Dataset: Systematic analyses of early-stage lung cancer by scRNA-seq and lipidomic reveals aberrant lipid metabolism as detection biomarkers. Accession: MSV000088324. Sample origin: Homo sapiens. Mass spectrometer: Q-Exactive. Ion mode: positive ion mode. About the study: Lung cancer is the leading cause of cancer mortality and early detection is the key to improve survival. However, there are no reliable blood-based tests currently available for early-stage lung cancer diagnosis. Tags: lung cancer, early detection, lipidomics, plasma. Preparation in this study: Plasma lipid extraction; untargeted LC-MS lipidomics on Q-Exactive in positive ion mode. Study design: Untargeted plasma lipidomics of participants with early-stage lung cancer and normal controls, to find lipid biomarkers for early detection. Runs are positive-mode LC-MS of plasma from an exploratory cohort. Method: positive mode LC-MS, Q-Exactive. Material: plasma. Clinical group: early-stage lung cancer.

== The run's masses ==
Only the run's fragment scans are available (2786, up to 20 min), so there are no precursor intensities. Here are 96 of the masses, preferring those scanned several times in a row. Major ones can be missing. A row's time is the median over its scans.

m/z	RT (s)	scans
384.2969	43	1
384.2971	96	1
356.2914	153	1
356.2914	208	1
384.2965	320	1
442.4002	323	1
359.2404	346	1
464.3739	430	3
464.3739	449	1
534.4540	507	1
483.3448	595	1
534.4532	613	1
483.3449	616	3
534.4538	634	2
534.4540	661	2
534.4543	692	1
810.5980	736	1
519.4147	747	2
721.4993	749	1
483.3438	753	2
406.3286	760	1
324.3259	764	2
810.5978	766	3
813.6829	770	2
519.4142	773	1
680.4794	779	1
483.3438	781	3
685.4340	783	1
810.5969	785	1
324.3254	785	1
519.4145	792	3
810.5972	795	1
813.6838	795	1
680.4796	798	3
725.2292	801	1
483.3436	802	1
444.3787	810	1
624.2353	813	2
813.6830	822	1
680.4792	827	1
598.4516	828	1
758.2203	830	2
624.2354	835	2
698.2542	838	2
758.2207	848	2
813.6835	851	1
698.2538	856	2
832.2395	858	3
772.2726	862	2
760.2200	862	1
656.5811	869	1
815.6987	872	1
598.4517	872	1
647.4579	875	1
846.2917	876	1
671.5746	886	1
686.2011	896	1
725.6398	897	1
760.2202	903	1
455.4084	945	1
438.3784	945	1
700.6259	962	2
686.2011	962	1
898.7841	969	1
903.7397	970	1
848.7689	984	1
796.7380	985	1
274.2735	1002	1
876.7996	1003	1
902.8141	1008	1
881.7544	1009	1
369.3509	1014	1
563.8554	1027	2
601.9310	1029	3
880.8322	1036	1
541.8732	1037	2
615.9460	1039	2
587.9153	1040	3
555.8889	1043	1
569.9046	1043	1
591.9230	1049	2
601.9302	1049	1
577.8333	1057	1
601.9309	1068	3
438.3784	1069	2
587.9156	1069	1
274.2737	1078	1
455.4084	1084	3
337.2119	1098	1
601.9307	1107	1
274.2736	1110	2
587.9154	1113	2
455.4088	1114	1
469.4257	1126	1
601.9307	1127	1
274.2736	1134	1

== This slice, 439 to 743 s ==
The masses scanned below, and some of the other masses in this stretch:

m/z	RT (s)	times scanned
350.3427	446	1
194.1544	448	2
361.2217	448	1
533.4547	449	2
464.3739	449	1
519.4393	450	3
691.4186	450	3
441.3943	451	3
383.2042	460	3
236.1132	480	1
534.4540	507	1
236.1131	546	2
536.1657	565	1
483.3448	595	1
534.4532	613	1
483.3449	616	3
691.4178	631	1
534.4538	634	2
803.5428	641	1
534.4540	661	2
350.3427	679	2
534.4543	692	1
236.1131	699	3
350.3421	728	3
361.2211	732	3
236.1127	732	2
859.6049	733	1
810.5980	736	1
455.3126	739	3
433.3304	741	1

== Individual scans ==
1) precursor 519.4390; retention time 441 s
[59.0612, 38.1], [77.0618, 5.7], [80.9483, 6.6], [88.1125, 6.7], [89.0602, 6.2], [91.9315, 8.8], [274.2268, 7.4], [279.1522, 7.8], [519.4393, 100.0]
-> Ion formula C31H60NaO4+; adduct and structure open. Another ion of the same compound would help confirm this.

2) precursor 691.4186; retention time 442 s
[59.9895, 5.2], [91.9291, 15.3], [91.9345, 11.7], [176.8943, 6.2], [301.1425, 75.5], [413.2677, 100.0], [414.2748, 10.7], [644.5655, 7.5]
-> Likely formula C40H60O8 ([M+Na]+, ion C40H60NaO8+).

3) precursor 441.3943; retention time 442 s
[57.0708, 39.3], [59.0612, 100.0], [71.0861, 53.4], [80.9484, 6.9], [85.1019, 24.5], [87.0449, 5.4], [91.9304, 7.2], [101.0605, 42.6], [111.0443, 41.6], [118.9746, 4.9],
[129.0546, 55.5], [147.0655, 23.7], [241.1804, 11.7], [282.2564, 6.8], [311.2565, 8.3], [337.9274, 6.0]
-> Likely formula C27H52O4 ([M+H]+, ion C27H53O4+). Class: Fatty Acyls.
Ranked candidates for C27H52O4 [M+H]+: CCCCCCCCCCCCCOC(=O)CCCCC(=O)OCCCCCCCC (in silico) 14%; something else 86%
Fragment ions: 311.2565: C19H35O3+; 241.1804: C14H25O3+; 147.0655: C6H11O4+; 129.0546: C6H9O3+; 111.0443: C6H7O2+; 101.0605: C5H9O2+; 87.0449: C4H7O2+; 85.1019: C6H13+; 71.0861: C5H11+; 57.0708: C4H9+

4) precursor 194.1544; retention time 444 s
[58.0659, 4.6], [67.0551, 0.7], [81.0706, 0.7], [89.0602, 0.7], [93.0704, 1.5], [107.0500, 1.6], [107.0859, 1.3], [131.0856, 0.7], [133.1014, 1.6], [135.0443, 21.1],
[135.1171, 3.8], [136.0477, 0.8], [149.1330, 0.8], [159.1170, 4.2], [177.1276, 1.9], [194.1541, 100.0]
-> Likely formula C12H19NO ([M+H]+, ion C12H20NO+).

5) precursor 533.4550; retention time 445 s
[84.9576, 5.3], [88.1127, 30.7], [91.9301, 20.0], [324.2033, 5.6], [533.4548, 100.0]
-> Ion formula C32H62NaO4+; adduct and structure open. Another ion of the same compound would help confirm this.

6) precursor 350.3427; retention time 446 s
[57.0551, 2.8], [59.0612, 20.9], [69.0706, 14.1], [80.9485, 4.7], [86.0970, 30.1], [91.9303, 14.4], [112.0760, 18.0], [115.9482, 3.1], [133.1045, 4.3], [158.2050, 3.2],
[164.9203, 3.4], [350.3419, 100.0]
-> Likely formula C23H43NO ([M+H]+, ion C23H44NO+). Class: Piperidines.
Fragment ions: 350.3419: C23H44NO+ precursor; 112.0760: C6H10NO+; 86.0970: C5H12N+; 69.0706: C5H9+

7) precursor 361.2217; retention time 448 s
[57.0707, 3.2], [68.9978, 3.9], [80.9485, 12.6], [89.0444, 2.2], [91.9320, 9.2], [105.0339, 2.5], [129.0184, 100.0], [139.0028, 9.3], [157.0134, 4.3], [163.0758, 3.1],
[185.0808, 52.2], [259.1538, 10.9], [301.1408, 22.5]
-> [M+H]+ of C18H32O7; probably Tributyl citrate, CCCCOC(=O)CC(O)(CC(=O)OCCCC)C(=O)OCCCC or a near isomer. Class: Carboxylic acids and derivatives.
Ranked candidates for C18H32O7 [M+H]+: Tributyl citrate, CCCCOC(=O)CC(O)(CC(=O)OCCCC)C(=O)OCCCC 44%; tris(2-methylpropyl) 2-hydroxypropane-1,2,3-tricarboxylate, CC(C)COC(=O)CC(O)(CC(=O)OCC(C)C)C(=O)OCC(C)C 5%; something else 51%
Fragment ions: 259.1538: C13H23O5+; 185.0808: C9H13O4+; 157.0134: C6H5O5+; 129.0184: C5H5O4+

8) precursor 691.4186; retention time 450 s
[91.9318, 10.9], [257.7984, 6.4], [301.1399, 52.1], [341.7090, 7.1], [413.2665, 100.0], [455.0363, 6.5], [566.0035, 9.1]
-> Likely formula C40H60O8 ([M+Na]+, ion C40H60NaO8+). This scan alone may not settle the call.
Ranked candidates for C40H60O8 [M+Na]+: CCC(C)C(=O)c1c(O)c(CC=C(C)C)c(O)c(C(CCCCC(C)C)c2c(O)c(CC=C(C)C)c(O)c(C(O)C(C)CC)c2O)c1O (in silico) 12%; something else 88%
Fragment ions: 301.1399: C16H22NaO4+

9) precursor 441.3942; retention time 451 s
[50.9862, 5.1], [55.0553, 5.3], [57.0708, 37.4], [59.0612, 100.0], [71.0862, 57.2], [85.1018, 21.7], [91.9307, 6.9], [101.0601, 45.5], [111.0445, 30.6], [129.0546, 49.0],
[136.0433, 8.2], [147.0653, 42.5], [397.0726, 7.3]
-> Likely formula C27H52O4 ([M+H]+, ion C27H53O4+). Class: Fatty Acyls.
Ranked candidates for C27H52O4 [M+H]+: CCCCCCCCCCCCCOC(=O)CCCCC(=O)OCCCCCCCC (in silico) 14%; something else 86%
Fragment ions: 147.0653: C6H11O4+; 129.0546: C6H9O3+; 111.0445: C6H7O2+; 101.0601: C5H9O2+; 85.1018: C6H13+; 71.0862: C5H11+; 57.0708: C4H9+; 55.0553: C4H7+

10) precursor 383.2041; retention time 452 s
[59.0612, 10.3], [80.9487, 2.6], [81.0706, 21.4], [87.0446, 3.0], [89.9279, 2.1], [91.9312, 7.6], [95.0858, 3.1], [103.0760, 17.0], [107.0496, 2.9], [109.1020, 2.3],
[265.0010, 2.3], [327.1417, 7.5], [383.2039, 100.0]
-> [M+Na]+ of C18H32O7, probably Tributyl citrate, CCCCOC(=O)CC(O)(CC(=O)OCCCC)C(=O)OCCCC. This scan alone may not settle the call.
Ranked candidates for C18H32O7 [M+Na]+: Tributyl citrate, CCCCOC(=O)CC(O)(CC(=O)OCCCC)C(=O)OCCCC 73%; something else 27%
Fragment ions: 383.2039: C18H32NaO7+ precursor; 327.1417: C14H24NaO7+; 109.1020: C8H13+; 107.0496: C7H7O+; 103.0760: C5H11O2+ from *C(=O)OCCCC; 95.0858: C7H11+; 87.0446: C4H7O2+; 81.0706: C6H9+

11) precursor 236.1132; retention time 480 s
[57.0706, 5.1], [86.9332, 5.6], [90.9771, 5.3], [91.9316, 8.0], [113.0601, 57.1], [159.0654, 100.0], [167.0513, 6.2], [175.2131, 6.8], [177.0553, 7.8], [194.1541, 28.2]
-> [M+NH4]+ of C9H14O6; probably triacetin, CC(=O)OCC(COC(C)=O)OC(C)=O or a near isomer.
Ranked candidates for C9H14O6 [M+NH4]+: triacetin, CC(=O)OCC(COC(C)=O)OC(C)=O 40%; 1,1-diacetyloxypropan-2-yl acetate, CC(=O)OC(C)C(OC(C)=O)OC(C)=O 4%; something else 56%
Fragment ions: 159.0654: C7H11O4+; 113.0601: C6H9O2+; 57.0706: C4H9+

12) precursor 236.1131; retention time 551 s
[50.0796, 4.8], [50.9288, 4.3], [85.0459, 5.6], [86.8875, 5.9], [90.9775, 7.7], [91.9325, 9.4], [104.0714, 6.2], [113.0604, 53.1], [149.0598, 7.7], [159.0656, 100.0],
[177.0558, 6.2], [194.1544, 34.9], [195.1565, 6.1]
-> [M+NH4]+ of C9H14O6; probably triacetin, CC(=O)OCC(COC(C)=O)OC(C)=O or a near isomer.
Ranked candidates for C9H14O6 [M+NH4]+: triacetin, CC(=O)OCC(COC(C)=O)OC(C)=O 40%; 1,1-diacetyloxypropan-2-yl acetate, CC(=O)OC(C)C(OC(C)=O)OC(C)=O 4%; something else 56%
Fragment ions: 159.0656: C7H11O4+; 113.0604: C6H9O2+

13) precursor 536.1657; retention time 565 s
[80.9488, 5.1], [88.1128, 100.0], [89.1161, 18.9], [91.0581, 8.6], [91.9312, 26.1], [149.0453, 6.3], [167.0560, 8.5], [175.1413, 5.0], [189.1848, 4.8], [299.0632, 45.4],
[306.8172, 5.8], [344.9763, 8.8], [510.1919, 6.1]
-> Reads as siloxane background ion.

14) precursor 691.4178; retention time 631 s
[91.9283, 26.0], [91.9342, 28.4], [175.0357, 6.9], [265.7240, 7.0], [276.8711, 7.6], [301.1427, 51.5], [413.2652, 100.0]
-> Likely formula C40H60O8 ([M+Na]+, ion C40H60NaO8+).
Ranked candidates for C40H60O8 [M+Na]+: CCC(C)C(=O)c1c(O)c(CC=C(C)C)c(O)c(C(CCCCC(C)C)c2c(O)c(CC=C(C)C)c(O)c(C(O)C(C)CC)c2O)c1O (in silico) 17%; something else 83%
Fragment ions: 175.0357: C8H8NaO3+

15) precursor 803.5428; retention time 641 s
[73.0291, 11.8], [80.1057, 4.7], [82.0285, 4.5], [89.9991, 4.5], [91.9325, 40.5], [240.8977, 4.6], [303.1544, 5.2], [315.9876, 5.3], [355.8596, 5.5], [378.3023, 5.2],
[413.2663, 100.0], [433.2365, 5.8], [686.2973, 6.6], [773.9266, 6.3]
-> Ion formula probably C48H76NaO8+.
Fragment ions: 303.1544: C16H24NaO4+; 73.0291: C3H5O2+

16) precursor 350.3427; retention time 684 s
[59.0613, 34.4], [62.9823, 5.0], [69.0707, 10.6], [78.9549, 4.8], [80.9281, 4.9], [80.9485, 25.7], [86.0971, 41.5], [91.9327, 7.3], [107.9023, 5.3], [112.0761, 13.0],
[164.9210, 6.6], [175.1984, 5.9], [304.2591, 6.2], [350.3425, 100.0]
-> Likely formula C23H43NO ([M+H]+, ion C23H44NO+).

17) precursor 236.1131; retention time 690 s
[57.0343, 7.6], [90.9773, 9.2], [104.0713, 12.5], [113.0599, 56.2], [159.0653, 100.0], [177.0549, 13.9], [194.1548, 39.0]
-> [M+NH4]+ of C9H14O6; probably triacetin, CC(=O)OCC(COC(C)=O)OC(C)=O or a near isomer.
Ranked candidates for C9H14O6 [M+NH4]+: triacetin, CC(=O)OCC(COC(C)=O)OC(C)=O 41%; 1,1-diacetyloxypropan-2-yl acetate, CC(=O)OC(C)C(OC(C)=O)OC(C)=O 4%; something else 55%
Fragment ions: 159.0653: C7H11O4+; 113.0599: C6H9O2+; 57.0343: C3H5O+

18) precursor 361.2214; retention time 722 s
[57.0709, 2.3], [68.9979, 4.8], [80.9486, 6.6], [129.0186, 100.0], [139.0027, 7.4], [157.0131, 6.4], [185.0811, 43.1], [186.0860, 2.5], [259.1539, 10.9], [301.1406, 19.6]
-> [M+H]+ of C18H32O7; probably Tributyl citrate, CCCCOC(=O)CC(O)(CC(=O)OCCCC)C(=O)OCCCC or a near isomer. Class: Carboxylic acids and derivatives.
Ranked candidates for C18H32O7 [M+H]+: Tributyl citrate, CCCCOC(=O)CC(O)(CC(=O)OCCCC)C(=O)OCCCC 44%; tris(2-methylpropyl) 2-hydroxypropane-1,2,3-tricarboxylate, CC(C)COC(=O)CC(O)(CC(=O)OCC(C)C)C(=O)OCC(C)C 5%; something else 51%
Fragment ions: 259.1539: C13H23O5+; 185.0811: C9H13O4+; 157.0131: C6H5O5+; 129.0186: C5H5O4+; 68.9979: C3HO2+

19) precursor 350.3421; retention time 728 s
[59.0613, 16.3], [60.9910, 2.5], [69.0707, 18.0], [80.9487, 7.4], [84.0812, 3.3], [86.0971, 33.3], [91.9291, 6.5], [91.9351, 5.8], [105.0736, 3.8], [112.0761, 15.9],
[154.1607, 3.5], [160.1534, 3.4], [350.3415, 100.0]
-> Likely formula C23H43NO ([M+H]+, ion C23H44NO+).
Fragment ions: 350.3415: C23H44NO+ precursor; 154.1607: C10H20N+; 112.0761: C6H10NO+; 86.0971: C5H12N+; 84.0812: C5H10N+; 69.0707: C5H9+

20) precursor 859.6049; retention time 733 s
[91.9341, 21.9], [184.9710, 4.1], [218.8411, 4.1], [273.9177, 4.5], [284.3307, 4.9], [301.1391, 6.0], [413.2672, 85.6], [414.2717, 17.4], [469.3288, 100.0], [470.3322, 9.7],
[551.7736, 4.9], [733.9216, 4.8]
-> Ion formula probably C50H85NO8P+. What was isolated is the M+1 isotope of that ion.

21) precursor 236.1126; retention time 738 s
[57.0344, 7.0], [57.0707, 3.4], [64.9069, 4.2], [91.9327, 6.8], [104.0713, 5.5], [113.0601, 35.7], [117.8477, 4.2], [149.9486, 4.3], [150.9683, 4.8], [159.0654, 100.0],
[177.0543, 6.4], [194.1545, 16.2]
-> [M+NH4]+ of C9H14O6; probably triacetin, CC(=O)OCC(COC(C)=O)OC(C)=O or a near isomer.
Ranked candidates for C9H14O6 [M+NH4]+: triacetin, CC(=O)OCC(COC(C)=O)OC(C)=O 41%; 1,1-diacetyloxypropan-2-yl acetate, CC(=O)OC(C)C(OC(C)=O)OC(C)=O 4%; something else 55%
Fragment ions: 159.0654: C7H11O4+; 113.0601: C6H9O2+; 57.0344: C3H5O+

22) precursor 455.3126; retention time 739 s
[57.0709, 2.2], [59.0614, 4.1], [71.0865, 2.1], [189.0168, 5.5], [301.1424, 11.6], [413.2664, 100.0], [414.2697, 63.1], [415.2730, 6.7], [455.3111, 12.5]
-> Ion formula probably C27H44NaO4+.
Ranked candidates for C27H44O4 [M+Na]+: 1-O-hexadecyl 2-O-propan-2-yl benzene-1,2-dicarboxylate, CCCCCCCCCCCCCCCCOC(=O)c1ccccc1C(=O)OC(C)C 29%; something else 71%
Fragment ions: 455.3111: C27H44NaO4+ precursor; 413.2664: C24H38NaO4+; 301.1424: C16H22NaO4+

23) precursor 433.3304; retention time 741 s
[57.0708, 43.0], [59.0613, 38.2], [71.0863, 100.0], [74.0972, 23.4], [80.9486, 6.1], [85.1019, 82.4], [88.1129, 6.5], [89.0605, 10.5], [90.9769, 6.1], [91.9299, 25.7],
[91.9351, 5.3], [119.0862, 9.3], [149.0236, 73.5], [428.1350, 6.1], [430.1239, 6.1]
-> Likely formula C27H44O4 ([M+H]+, ion C27H45O4+).
Ranked candidates for C27H44O4 [M+H]+: CC(C)CCCCCCCOC(=O)c1ccccc1C(=O)OCCCCCCC(C)C 14%; 2-O-decyl 1-O-nonyl benzene-1,2-dicarboxylate, CCCCCCCCCCOC(=O)c1ccccc1C(=O)OCCCCCCCCC 9%; something else 77%
Fragment ions: 149.0236: C8H5O3+; 119.0862: C9H11+; 85.1019: C6H13+; 71.0863: C5H11+; 57.0708: C4H9+

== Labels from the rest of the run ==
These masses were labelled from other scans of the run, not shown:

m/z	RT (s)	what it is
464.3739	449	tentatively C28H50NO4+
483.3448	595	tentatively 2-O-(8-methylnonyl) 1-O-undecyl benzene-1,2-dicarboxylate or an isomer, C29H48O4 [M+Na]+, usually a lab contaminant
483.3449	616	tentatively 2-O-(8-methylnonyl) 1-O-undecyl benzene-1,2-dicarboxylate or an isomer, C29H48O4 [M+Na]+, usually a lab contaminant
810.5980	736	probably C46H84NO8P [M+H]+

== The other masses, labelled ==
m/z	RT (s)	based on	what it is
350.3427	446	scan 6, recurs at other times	probably C23H43NO [M+H]+ (perhaps background, or a peak's tail)
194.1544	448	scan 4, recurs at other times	probably C12H19NO [M+H]+ (perhaps background, or a peak's tail)
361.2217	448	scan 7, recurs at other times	likely Tributyl citrate or an isomer, C18H32O7 [M+H]+, usually a lab contaminant (perhaps background, or a peak's tail)
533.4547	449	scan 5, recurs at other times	probably C32H62NaO4+ (perhaps background, or a peak's tail)
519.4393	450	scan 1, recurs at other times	probably C31H60NaO4+ (perhaps background, or a peak's tail)
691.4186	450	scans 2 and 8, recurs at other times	probably C40H60O8 [M+Na]+ (perhaps background, or a peak's tail)
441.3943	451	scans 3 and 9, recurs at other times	probably C27H52O4 [M+H]+ (perhaps background, or a peak's tail)
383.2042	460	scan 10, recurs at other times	likely Tributyl citrate, C18H32O7 [M+Na]+, usually a lab contaminant (perhaps background, or a peak's tail)
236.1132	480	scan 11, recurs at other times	likely triacetin or an isomer, C9H14O6 [M+NH4]+ (perhaps background, or a peak's tail)
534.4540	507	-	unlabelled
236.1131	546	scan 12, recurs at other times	likely triacetin or an isomer, C9H14O6 [M+NH4]+ (perhaps background, or a peak's tail)
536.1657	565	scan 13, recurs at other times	probably a siloxane background ion (perhaps background, or a peak's tail)
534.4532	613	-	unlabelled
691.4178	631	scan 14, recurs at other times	probably C40H60O8 [M+Na]+ (perhaps background, or a peak's tail)
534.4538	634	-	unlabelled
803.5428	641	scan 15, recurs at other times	tentatively C48H76NaO8+ (perhaps background, or a peak's tail)
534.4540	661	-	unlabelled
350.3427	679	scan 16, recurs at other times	probably C23H43NO [M+H]+ (perhaps background, or a peak's tail)
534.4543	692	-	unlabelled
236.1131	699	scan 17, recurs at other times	likely triacetin or an isomer, C9H14O6 [M+NH4]+ (perhaps background, or a peak's tail)
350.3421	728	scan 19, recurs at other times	probably C23H43NO [M+H]+ (perhaps background, or a peak's tail)
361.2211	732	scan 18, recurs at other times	likely Tributyl citrate or an isomer, C18H32O7 [M+H]+, usually a lab contaminant (perhaps background, or a peak's tail)
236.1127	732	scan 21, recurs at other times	likely triacetin or an isomer, C9H14O6 [M+NH4]+ (perhaps background, or a peak's tail)
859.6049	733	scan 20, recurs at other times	perhaps an isotope peak of C50H85NO8P+ (perhaps background, or a peak's tail)
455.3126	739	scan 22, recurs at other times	tentatively C27H44NaO4+ (perhaps background, or a peak's tail)
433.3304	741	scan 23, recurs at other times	probably C27H44O4 [M+H]+ (perhaps background, or a peak's tail)